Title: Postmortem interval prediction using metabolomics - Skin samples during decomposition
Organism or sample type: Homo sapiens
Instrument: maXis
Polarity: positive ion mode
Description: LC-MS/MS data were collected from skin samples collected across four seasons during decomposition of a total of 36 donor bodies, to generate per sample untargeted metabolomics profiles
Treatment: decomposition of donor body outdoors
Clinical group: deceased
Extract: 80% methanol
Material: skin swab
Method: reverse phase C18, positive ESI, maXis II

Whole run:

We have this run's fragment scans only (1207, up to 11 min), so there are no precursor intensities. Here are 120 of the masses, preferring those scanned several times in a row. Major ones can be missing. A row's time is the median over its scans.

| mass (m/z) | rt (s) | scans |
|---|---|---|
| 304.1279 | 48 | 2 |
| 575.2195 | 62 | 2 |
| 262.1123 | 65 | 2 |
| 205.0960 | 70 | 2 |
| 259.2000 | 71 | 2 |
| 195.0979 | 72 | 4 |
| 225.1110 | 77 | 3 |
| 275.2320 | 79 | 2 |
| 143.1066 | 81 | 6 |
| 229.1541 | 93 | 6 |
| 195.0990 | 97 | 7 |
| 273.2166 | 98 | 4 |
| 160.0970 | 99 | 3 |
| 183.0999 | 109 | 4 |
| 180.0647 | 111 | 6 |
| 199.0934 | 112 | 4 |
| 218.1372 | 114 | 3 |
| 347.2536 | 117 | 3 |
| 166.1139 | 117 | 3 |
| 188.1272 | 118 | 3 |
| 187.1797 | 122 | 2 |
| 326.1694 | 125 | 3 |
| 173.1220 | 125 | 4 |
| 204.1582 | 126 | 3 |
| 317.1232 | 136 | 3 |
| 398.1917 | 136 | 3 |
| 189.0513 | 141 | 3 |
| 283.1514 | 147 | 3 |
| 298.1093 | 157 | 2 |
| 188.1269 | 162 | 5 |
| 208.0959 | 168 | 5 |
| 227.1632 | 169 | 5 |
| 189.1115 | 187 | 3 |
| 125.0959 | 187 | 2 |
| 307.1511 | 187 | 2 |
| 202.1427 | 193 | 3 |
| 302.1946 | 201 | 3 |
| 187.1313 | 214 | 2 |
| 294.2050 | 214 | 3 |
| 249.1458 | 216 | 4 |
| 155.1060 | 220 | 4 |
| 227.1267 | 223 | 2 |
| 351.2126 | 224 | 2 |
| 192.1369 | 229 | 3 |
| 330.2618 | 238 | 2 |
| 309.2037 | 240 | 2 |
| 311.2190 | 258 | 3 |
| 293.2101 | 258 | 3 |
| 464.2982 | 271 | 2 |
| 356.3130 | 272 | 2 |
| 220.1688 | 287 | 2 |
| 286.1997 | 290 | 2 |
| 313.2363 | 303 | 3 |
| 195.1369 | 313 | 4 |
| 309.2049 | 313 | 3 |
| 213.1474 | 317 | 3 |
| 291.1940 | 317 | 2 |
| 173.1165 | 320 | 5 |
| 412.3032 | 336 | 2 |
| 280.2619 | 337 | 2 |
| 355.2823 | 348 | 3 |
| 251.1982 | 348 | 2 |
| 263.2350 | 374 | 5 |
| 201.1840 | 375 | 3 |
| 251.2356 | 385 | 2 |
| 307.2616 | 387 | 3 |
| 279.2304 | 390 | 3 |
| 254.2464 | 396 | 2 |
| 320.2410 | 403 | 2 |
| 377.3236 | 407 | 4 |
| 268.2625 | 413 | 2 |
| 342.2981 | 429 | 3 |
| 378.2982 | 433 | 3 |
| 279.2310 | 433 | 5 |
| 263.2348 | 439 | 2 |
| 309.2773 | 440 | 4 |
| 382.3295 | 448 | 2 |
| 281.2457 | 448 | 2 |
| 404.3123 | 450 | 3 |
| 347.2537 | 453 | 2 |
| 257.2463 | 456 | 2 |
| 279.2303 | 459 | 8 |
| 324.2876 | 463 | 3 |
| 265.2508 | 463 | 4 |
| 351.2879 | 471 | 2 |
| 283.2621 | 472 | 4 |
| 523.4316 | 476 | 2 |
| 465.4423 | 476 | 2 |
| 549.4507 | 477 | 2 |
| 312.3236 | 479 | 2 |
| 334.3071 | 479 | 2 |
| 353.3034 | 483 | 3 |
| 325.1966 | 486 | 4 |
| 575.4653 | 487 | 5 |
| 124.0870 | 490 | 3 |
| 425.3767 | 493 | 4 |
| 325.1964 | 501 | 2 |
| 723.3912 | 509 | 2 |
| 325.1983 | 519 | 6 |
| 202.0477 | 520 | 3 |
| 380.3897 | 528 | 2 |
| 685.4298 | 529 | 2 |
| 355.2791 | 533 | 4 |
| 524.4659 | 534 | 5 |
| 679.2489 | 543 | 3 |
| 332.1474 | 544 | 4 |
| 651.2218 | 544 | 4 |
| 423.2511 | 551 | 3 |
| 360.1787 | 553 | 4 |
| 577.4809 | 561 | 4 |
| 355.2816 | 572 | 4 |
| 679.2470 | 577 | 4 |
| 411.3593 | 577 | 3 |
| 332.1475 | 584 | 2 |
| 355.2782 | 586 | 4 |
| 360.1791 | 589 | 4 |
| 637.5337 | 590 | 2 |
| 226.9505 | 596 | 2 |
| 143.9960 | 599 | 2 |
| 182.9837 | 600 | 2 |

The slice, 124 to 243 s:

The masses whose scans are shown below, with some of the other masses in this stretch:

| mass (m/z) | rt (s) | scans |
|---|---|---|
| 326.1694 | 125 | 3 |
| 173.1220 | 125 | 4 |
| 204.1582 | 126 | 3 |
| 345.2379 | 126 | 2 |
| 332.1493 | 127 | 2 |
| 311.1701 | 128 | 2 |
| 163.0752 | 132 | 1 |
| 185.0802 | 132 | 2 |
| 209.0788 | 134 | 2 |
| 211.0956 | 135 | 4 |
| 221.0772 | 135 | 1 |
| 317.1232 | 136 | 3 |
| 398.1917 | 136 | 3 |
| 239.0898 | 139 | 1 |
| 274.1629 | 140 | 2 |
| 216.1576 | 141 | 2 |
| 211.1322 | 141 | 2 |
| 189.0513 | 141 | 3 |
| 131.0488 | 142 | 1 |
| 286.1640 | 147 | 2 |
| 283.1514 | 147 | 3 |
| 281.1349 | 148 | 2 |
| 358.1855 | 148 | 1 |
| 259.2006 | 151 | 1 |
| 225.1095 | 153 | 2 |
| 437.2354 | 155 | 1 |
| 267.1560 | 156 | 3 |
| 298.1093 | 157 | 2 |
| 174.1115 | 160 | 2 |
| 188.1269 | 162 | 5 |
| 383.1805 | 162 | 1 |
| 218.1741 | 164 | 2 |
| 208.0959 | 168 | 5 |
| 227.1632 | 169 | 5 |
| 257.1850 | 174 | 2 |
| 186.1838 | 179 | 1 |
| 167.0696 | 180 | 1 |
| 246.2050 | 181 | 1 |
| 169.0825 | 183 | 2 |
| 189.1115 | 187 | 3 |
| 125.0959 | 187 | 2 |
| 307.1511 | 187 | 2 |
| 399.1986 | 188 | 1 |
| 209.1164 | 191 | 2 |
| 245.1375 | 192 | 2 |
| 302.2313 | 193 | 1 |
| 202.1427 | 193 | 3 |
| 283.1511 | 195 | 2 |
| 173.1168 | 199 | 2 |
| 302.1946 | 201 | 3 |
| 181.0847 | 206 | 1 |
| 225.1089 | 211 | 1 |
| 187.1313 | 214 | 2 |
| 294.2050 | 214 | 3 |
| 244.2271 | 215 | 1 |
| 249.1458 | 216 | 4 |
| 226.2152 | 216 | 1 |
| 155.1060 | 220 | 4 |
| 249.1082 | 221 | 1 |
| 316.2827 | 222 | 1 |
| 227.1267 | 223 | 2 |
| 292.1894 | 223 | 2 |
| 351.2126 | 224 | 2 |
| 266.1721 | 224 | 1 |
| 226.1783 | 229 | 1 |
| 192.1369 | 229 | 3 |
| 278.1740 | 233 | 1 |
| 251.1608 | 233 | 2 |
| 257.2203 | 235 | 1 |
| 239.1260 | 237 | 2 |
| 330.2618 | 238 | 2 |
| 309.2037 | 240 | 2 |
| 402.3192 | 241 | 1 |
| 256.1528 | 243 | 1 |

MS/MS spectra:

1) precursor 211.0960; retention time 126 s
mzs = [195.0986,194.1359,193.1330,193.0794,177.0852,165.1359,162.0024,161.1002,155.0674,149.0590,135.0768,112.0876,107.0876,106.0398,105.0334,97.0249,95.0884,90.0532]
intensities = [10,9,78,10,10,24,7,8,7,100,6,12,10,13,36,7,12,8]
C11H15O4+; most likely C11H14O4 as [M+H]+. No structure assigned. (p = 0.78).
Possible structures for C11H14O4 [M+H]+ (probability): 2-(2-Hydroxyethoxy)ethyl benzoate, O=C(OCCOCCO)c1ccccc1 (0.48) | none of these (0.52)
Peak formulas, by exact mass: m/z 105.0334 C7H5O+ | m/z 149.0590 C9H9O2+ loss of C2H6O2

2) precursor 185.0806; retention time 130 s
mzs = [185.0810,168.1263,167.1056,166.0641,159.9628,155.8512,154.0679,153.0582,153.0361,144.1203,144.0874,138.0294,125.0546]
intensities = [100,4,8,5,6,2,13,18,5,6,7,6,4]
C9H13O4+; most likely C9H12O4 as [M+H]+. No structure assigned.

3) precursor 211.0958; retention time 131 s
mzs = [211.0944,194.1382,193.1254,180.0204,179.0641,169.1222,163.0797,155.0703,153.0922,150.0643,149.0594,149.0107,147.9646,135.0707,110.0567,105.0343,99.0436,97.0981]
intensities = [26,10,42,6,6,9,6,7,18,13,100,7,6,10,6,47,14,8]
C11H15O4+; most likely C11H14O4 as [M+H]+. No structure assigned. (p = 0.72).
Possible structures for C11H14O4 [M+H]+ (probability): 2-(2-Hydroxyethoxy)ethyl benzoate, O=C(OCCOCCO)c1ccccc1 (0.17) | none of these (0.83)
Peak formulas, by exact mass: m/z 99.0436 C5H7O2+ | m/z 105.0343 C7H5O+ | m/z 149.0594 C9H9O2+ loss of C2H6O2 | m/z 153.0922 C9H13O2+ loss of C2H2O2 | m/z 155.0703 C8H11O3+ loss of C3H4O | m/z 211.0944 precursor

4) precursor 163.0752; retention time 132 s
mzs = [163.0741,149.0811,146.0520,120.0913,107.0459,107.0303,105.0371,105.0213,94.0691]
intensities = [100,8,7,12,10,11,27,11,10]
Composition C10H11O2+; not identified further. This scan alone may not settle the call.

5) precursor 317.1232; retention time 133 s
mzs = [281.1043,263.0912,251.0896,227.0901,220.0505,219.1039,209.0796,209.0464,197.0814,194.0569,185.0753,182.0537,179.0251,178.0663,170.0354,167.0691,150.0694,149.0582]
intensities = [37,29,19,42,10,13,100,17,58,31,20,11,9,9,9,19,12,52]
C14H21O8+; most likely C14H20O8 as [M+H]+. No structure assigned. (p = 0.85).
Peak formulas, by exact mass: m/z 149.0582 C9H9O2+ | m/z 167.0691 C9H11O3+ | m/z 197.0814 C10H13O4+ | m/z 209.0796 C11H13O4+ | m/z 219.1039 C13H15O3+ | m/z 227.0901 C11H15O5+ loss of C3H6O3 | m/z 251.0896 C13H15O5+ | m/z 263.0912 C14H15O5+ loss of 3 H2O | m/z 281.1043 C14H17O6+ loss of 2 H2O

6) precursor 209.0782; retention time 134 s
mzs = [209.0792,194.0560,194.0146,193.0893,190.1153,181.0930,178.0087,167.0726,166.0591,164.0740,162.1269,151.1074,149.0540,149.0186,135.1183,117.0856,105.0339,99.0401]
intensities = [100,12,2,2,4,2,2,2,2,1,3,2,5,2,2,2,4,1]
Composition C11H13O4+; not identified further. This scan alone may not settle the call.

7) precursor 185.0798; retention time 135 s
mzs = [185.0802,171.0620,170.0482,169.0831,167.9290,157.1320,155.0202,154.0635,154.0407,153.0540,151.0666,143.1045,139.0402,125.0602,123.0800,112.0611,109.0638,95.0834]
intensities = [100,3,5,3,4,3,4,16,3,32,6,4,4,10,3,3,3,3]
C9H13O4+; most likely C9H12O4 as [M+H]+. No structure assigned. (p = 0.90).
Possible structures for C9H12O4 [M+H]+ (probability): 3,4,5-Trimethoxyphenol, COc1cc(O)cc(OC)c1OC (0.25) | COC(=O)C1=C(O)C(C)C=C(O)C1 (0.08) | 2,4,5-trimethoxyphenol, COc1cc(OC)c(OC)cc1O (0.06) | none of these (0.61)
Peak formulas, by exact mass: m/z 109.0638 C7H9O+ loss of C2H4O3 | m/z 123.0800 C8H11O+ loss of CH2O3 | m/z 125.0602 C7H9O2+ loss of C2H4O2 | m/z 139.0402 C7H7O3+ loss of C2H6O | m/z 153.0540 C8H9O3+ loss of CH4O | m/z 185.0802 precursor

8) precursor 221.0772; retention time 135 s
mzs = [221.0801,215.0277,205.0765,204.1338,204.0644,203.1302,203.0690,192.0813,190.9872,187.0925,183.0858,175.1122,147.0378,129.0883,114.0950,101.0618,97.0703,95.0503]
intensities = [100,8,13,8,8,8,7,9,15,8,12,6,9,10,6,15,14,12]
Best ion formula, uncertain: C10H14NaO4+. Another ion of the same compound would help confirm this.

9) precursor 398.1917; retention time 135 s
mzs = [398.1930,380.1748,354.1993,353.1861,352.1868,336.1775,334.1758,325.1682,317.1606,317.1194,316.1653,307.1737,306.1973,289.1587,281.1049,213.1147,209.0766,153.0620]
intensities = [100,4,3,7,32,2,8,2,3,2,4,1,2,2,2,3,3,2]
Neutral losses: CH2O2 to 352.1868, CH2O2 + H2O to 334.1758. Formula candidates: C18H28N3O7+, score 0.51. The first would be C18H27N3O7 as [M+H]+. If C18H28N3O7+: fragment formulas: 354.1993 C17H28N3O5+, 352.1868 C17H26N3O5+, 334.1758 C17H24N3O4+, 325.1682 C17H25O6+, 317.1606 C15H25O7+, 316.1653 C17H22N3O3+, 209.0766 C6H13N2O6+. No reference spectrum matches.

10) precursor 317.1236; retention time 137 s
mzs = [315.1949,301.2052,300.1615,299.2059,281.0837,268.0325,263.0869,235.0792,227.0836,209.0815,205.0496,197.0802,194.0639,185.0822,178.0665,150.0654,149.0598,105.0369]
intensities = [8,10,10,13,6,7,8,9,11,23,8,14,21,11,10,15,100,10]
C14H21O8+; most likely C14H20O8 as [M+H]+. No structure assigned. This scan alone may not settle the call. (p = 0.91).
Peak formulas, by exact mass: m/z 149.0598 C9H9O2+ | m/z 185.0822 C9H13O4+ | m/z 197.0802 C10H13O4+ | m/z 205.0496 C11H9O4+ | m/z 209.0815 C11H13O4+ | m/z 235.0792 C9H15O7+ loss of C5H6O

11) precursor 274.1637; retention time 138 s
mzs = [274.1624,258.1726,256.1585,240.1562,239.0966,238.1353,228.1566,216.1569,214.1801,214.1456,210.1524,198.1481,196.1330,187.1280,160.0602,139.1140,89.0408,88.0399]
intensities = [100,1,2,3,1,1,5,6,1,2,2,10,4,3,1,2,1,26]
C13H24NO5+; most likely C13H23NO5 as [M+H]+. No structure assigned. This scan alone may not settle the call. (p = 0.85).
Peak formulas, by exact mass: m/z 88.0399 C3H6NO2+ | m/z 160.0602 C6H10NO4+ | m/z 196.1330 C11H18NO2+ loss of C2H6O3 | m/z 198.1481 C11H20NO2+ loss of C2H4O3 | m/z 214.1456 C11H20NO3+ loss of C2H4O2 | m/z 274.1624 precursor

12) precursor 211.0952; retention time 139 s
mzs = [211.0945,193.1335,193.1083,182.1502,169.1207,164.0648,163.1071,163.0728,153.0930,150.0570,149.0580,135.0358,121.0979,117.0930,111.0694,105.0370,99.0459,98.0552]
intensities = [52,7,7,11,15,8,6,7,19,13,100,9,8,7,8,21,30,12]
[M+H]+ of C11H14O4; best candidate, uncertain: 2-(2-Hydroxyethoxy)ethyl benzoate, O=C(OCCOCCO)c1ccccc1. This scan alone may not settle the call. (p = 0.51).
Possible structures for C11H14O4 [M+H]+ (probability): 2-(2-Hydroxyethoxy)ethyl benzoate, O=C(OCCOCCO)c1ccccc1 (0.51) | none of these (0.49)
Peak formulas, by exact mass: m/z 99.0459 C5H7O2+ | m/z 149.0580 C9H9O2+ loss of C2H6O2 | m/z 211.0945 precursor

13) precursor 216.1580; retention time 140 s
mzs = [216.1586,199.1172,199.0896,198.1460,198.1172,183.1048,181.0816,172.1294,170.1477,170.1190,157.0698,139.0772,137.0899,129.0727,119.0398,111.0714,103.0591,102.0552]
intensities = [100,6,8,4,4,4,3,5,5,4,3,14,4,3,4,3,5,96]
C11H22NO3+; most likely C11H21NO3 as [M+H]+. No structure assigned. (p = 0.74).
Peak formulas, by exact mass: m/z 102.0552 C4H8NO2+ | m/z 139.0772 C8H11O2+ | m/z 170.1190 C9H16NO2+ loss of C2H6O | m/z 216.1586 precursor

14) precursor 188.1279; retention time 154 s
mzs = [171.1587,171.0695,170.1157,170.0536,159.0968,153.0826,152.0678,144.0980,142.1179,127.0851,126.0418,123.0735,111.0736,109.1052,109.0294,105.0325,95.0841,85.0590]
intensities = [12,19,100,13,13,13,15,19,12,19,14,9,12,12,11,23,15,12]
Composition C9H18NO3+; not identified further. This scan alone may not settle the call.

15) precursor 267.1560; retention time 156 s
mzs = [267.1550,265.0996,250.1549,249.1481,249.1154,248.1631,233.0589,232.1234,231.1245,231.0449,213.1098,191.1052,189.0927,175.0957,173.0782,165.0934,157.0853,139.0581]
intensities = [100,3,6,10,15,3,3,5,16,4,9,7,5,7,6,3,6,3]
Neutral losses: H2O to 249.1481. No formula scored well. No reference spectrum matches.

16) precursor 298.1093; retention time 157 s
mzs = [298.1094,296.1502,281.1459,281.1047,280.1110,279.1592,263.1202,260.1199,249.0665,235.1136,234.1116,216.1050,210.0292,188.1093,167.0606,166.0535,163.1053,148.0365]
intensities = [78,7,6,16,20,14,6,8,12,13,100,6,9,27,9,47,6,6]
Best ion formula, uncertain: C14H20NO4S+. (p = 0.58).
Possible structures for C14H19NO4S [M+H]+ (probability): CS(=O)CCC(NC(=O)CCc1ccccc1)C(=O)O (in silico) (0.11) | CCc1ccc(C(=O)NC(CCS(C)=O)C(=O)O)cc1 (in silico) (0.03) | none of these (0.86)
Peak formulas, by exact mass: m/z 166.0535 C5H12NO3S+ | m/z 216.1050 C10H18NO2S+ loss of C4H2O2 | m/z 234.1116 C13H16NO3+ loss of CH4OS | m/z 298.1094 precursor

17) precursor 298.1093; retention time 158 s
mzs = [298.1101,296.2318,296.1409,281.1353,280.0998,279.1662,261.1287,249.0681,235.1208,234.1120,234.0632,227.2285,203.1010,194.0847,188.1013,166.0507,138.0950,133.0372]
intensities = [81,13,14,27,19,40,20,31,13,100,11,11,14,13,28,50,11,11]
Neutral losses: H2O to 280.0998. No formula scored well. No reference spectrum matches.

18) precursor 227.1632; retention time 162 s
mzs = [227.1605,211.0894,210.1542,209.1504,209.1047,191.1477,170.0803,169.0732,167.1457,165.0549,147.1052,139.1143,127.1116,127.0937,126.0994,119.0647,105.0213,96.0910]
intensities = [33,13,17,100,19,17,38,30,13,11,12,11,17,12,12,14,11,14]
Composition C13H23O3+; not identified further. This scan alone may not settle the call. Much of the strong signal is not assigned to this ion.

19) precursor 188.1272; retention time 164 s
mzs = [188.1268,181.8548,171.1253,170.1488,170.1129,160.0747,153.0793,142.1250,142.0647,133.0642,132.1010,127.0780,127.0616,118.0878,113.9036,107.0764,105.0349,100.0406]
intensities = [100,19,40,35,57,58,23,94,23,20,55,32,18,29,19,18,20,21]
C9H18NO3+; most likely C9H17NO3 as [M+H]+. No structure assigned.

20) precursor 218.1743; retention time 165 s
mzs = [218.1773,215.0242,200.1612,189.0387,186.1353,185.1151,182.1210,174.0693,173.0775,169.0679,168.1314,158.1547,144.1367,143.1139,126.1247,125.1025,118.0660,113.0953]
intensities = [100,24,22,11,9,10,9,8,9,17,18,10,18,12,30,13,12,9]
Best ion formula, uncertain: C11H24NO3+.

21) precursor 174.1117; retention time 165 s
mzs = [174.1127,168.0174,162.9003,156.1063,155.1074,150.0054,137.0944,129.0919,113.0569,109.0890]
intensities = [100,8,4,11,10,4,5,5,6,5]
C8H16NO3+; most likely C8H15NO3 as [M+H]+. No structure assigned.

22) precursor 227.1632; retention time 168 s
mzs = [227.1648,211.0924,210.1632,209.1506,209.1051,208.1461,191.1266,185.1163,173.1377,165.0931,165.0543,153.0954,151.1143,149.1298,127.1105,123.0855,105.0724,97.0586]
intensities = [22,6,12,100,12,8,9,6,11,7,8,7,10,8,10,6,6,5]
Composition C13H23O3+; not identified further. This scan alone may not settle the call.

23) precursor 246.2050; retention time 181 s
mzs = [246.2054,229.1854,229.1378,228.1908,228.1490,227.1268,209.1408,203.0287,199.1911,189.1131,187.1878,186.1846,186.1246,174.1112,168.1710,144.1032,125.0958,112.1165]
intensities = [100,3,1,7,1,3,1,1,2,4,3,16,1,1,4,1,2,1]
C13H28NO3+; most likely C13H27NO3 as [M+H]+. No structure assigned.

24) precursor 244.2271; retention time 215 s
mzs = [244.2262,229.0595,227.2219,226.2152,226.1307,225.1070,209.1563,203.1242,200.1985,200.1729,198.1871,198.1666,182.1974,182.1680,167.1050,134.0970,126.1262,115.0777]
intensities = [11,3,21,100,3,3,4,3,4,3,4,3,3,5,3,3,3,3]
C14H30NO2+; most likely C14H29NO2 as [M+H]+. No structure assigned. (p = 0.84).
Possible structures for C14H29NO2 [M+H]+ (probability): 3-dehydrotetradecasphinganine, CCCCCCCCCCCC(=O)C(N)CO (0.12) | none of these (0.88)
Peak formulas, by exact mass: m/z 226.2152 C14H28NO+ loss of H2O | m/z 244.2262 precursor

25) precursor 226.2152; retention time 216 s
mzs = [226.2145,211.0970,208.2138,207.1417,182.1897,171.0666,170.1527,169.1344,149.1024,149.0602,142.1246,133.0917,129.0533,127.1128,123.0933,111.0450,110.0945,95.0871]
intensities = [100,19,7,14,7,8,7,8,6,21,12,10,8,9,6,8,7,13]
Best ion formula, uncertain: C14H28NO+. Another ion of the same compound would help confirm this.

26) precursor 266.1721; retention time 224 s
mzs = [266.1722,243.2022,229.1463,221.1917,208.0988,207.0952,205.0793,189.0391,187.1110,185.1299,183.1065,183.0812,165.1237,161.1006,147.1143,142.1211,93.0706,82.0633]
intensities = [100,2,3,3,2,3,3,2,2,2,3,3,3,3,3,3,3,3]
Best ion formula, uncertain: C15H24NO3+. This scan alone may not settle the call.

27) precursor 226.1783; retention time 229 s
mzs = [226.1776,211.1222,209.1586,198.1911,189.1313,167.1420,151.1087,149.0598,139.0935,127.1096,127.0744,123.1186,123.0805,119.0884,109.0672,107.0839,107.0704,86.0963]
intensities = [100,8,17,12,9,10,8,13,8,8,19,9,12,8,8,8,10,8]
Best ion formula, uncertain: C13H24NO2+. This scan alone may not settle the call.

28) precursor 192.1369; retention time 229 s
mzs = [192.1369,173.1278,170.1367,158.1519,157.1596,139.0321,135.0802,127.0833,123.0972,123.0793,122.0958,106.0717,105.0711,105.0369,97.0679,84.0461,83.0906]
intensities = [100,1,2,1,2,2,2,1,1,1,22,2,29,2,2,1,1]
C12H18NO+; most likely C12H17NO as [M+H]+. No structure assigned. (p = 0.97).
Possible structures for C12H17NO [M+H]+ (probability): N-Phenethylisobutyramide, CC(C)C(=O)NCCc1ccccc1 (0.24) | C4 0 N-Acyl 2-phenylethylamine, CCCC(=O)NCCc1ccccc1 (0.13) | none of these (0.63)
Peak formulas, by exact mass: m/z 105.0711 C8H9+ loss of C4H9NO | m/z 122.0958 C8H12N+ loss of C4H6O | m/z 135.0802 C9H11O+ loss of C3H7N | m/z 192.1369 precursor

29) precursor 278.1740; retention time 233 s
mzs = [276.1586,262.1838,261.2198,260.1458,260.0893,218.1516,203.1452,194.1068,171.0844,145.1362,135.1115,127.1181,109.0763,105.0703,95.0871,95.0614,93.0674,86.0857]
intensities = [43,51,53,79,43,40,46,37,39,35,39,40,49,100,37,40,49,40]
Neutral losses: C2H4O2 to 218.1516. Fragments with one fitting formula: 105.0703 C8H9+, 95.0871 C7H11+. No formula scored well. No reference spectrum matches.

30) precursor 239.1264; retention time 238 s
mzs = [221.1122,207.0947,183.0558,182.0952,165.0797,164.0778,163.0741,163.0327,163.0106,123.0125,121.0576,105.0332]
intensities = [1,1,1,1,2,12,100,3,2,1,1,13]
C13H19O4+; most likely C13H18O4 as [M+H]+. No structure assigned. (p = 0.99). Class: Benzene and substituted derivatives.
Peak formulas, by exact mass: m/z 105.0332 C7H5O+ | m/z 163.0741 C10H11O2+ loss of C3H8O2

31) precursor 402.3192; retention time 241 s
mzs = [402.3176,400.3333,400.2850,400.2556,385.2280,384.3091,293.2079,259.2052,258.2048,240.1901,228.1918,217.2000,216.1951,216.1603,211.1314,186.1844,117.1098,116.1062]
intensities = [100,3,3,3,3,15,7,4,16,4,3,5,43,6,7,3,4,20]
Neutral losses: H2O to 384.3091. Formula candidates: C22H44NO5+, score 0.91. The first would be C22H43NO5 as [M+H]+. If C22H44NO5+: assigned product ions: 384.3091 C22H42NO4+, 258.2048 C14H28NO3+, 216.1951 C12H26NO2+, 216.1603 C11H22NO3+, 211.1314 C12H19O3+, 186.1844 C11H24NO+, 116.1062 C6H14NO+. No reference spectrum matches.

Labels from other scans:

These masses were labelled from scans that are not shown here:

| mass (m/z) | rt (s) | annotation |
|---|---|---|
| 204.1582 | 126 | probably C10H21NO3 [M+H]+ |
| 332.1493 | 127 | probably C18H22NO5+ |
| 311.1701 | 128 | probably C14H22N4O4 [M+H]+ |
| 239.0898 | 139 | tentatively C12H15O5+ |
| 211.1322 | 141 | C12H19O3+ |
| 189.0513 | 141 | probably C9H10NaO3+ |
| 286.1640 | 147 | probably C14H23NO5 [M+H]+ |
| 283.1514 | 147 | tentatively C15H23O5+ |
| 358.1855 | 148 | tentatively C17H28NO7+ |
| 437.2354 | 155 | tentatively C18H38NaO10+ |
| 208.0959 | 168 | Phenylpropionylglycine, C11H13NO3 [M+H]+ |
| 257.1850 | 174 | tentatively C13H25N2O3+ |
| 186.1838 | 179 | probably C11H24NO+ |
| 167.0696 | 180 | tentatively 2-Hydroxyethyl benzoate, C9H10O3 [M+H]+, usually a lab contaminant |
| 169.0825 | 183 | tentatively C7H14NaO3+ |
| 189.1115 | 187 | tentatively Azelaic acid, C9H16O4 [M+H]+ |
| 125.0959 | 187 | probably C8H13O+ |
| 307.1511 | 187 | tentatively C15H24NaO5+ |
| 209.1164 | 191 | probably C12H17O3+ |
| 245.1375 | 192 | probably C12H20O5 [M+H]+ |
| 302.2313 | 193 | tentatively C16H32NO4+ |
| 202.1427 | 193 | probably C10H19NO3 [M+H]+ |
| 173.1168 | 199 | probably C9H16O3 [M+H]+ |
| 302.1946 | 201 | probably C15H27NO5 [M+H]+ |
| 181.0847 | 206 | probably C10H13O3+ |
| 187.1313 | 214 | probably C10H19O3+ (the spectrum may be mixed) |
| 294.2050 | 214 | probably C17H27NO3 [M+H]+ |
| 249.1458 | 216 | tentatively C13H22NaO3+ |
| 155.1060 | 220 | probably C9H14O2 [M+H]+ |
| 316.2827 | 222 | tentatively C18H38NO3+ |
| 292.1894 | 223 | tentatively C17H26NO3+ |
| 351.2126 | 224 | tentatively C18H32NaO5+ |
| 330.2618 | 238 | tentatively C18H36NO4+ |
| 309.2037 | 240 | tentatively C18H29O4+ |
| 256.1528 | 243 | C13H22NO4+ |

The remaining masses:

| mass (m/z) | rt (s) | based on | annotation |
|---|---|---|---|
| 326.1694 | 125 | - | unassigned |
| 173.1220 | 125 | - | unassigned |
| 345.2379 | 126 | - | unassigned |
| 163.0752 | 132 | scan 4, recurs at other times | probably C10H11O2+ (perhaps background, or a peak's tail) |
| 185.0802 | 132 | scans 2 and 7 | probably C9H12O4 [M+H]+ |
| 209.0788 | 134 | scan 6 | probably C11H13O4+ |
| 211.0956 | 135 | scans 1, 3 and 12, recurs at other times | tentatively 2-(2-Hydroxyethoxy)ethyl benzoate, C11H14O4 [M+H]+, usually a lab contaminant (perhaps background, or a peak's tail) |
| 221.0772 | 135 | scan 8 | tentatively C10H14NaO4+ |
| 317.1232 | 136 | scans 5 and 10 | probably C14H20O8 [M+H]+ |
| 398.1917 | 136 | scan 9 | unassigned |
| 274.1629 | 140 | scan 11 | probably C13H23NO5 [M+H]+ |
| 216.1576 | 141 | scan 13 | probably C11H21NO3 [M+H]+ |
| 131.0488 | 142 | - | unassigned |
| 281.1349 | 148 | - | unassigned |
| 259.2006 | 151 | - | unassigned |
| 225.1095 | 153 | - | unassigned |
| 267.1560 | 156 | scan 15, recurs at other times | unassigned (perhaps background, or a peak's tail) |
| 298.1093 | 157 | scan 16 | tentatively C14H20NO4S+ |
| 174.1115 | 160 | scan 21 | probably C8H15NO3 [M+H]+ |
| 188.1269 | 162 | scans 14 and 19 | probably C9H17NO3 [M+H]+ |
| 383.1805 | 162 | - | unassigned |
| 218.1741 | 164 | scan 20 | tentatively C11H24NO3+ |
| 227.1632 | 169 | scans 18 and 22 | probably C13H23O3+ (the spectrum may be mixed) |
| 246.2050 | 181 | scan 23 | probably C13H27NO3 [M+H]+ |
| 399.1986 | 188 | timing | probably [2M+Na]+ of the molecule that gives 189.1115 (tentatively Azelaic acid) |
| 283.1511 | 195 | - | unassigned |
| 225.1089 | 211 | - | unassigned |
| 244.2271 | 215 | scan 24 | probably C14H29NO2 [M+H]+ |
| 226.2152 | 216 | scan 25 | tentatively C14H28NO+ |
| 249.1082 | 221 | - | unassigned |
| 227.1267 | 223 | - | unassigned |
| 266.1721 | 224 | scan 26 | tentatively C15H24NO3+ |
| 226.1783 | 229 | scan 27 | tentatively C13H24NO2+ |
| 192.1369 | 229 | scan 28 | probably C12H17NO [M+H]+ |
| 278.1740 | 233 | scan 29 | unassigned |
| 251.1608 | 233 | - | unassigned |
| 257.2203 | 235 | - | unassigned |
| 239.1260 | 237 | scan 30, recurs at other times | probably C13H18O4 [M+H]+ (perhaps background, or a peak's tail) |
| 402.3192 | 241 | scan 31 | unassigned |

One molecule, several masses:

- At 187 s, 2 masses probably come from one molecule, tentatively Azelaic acid (C9H16O4): 189.1115 [M+H]+ and 399.1986 [2M+Na]+.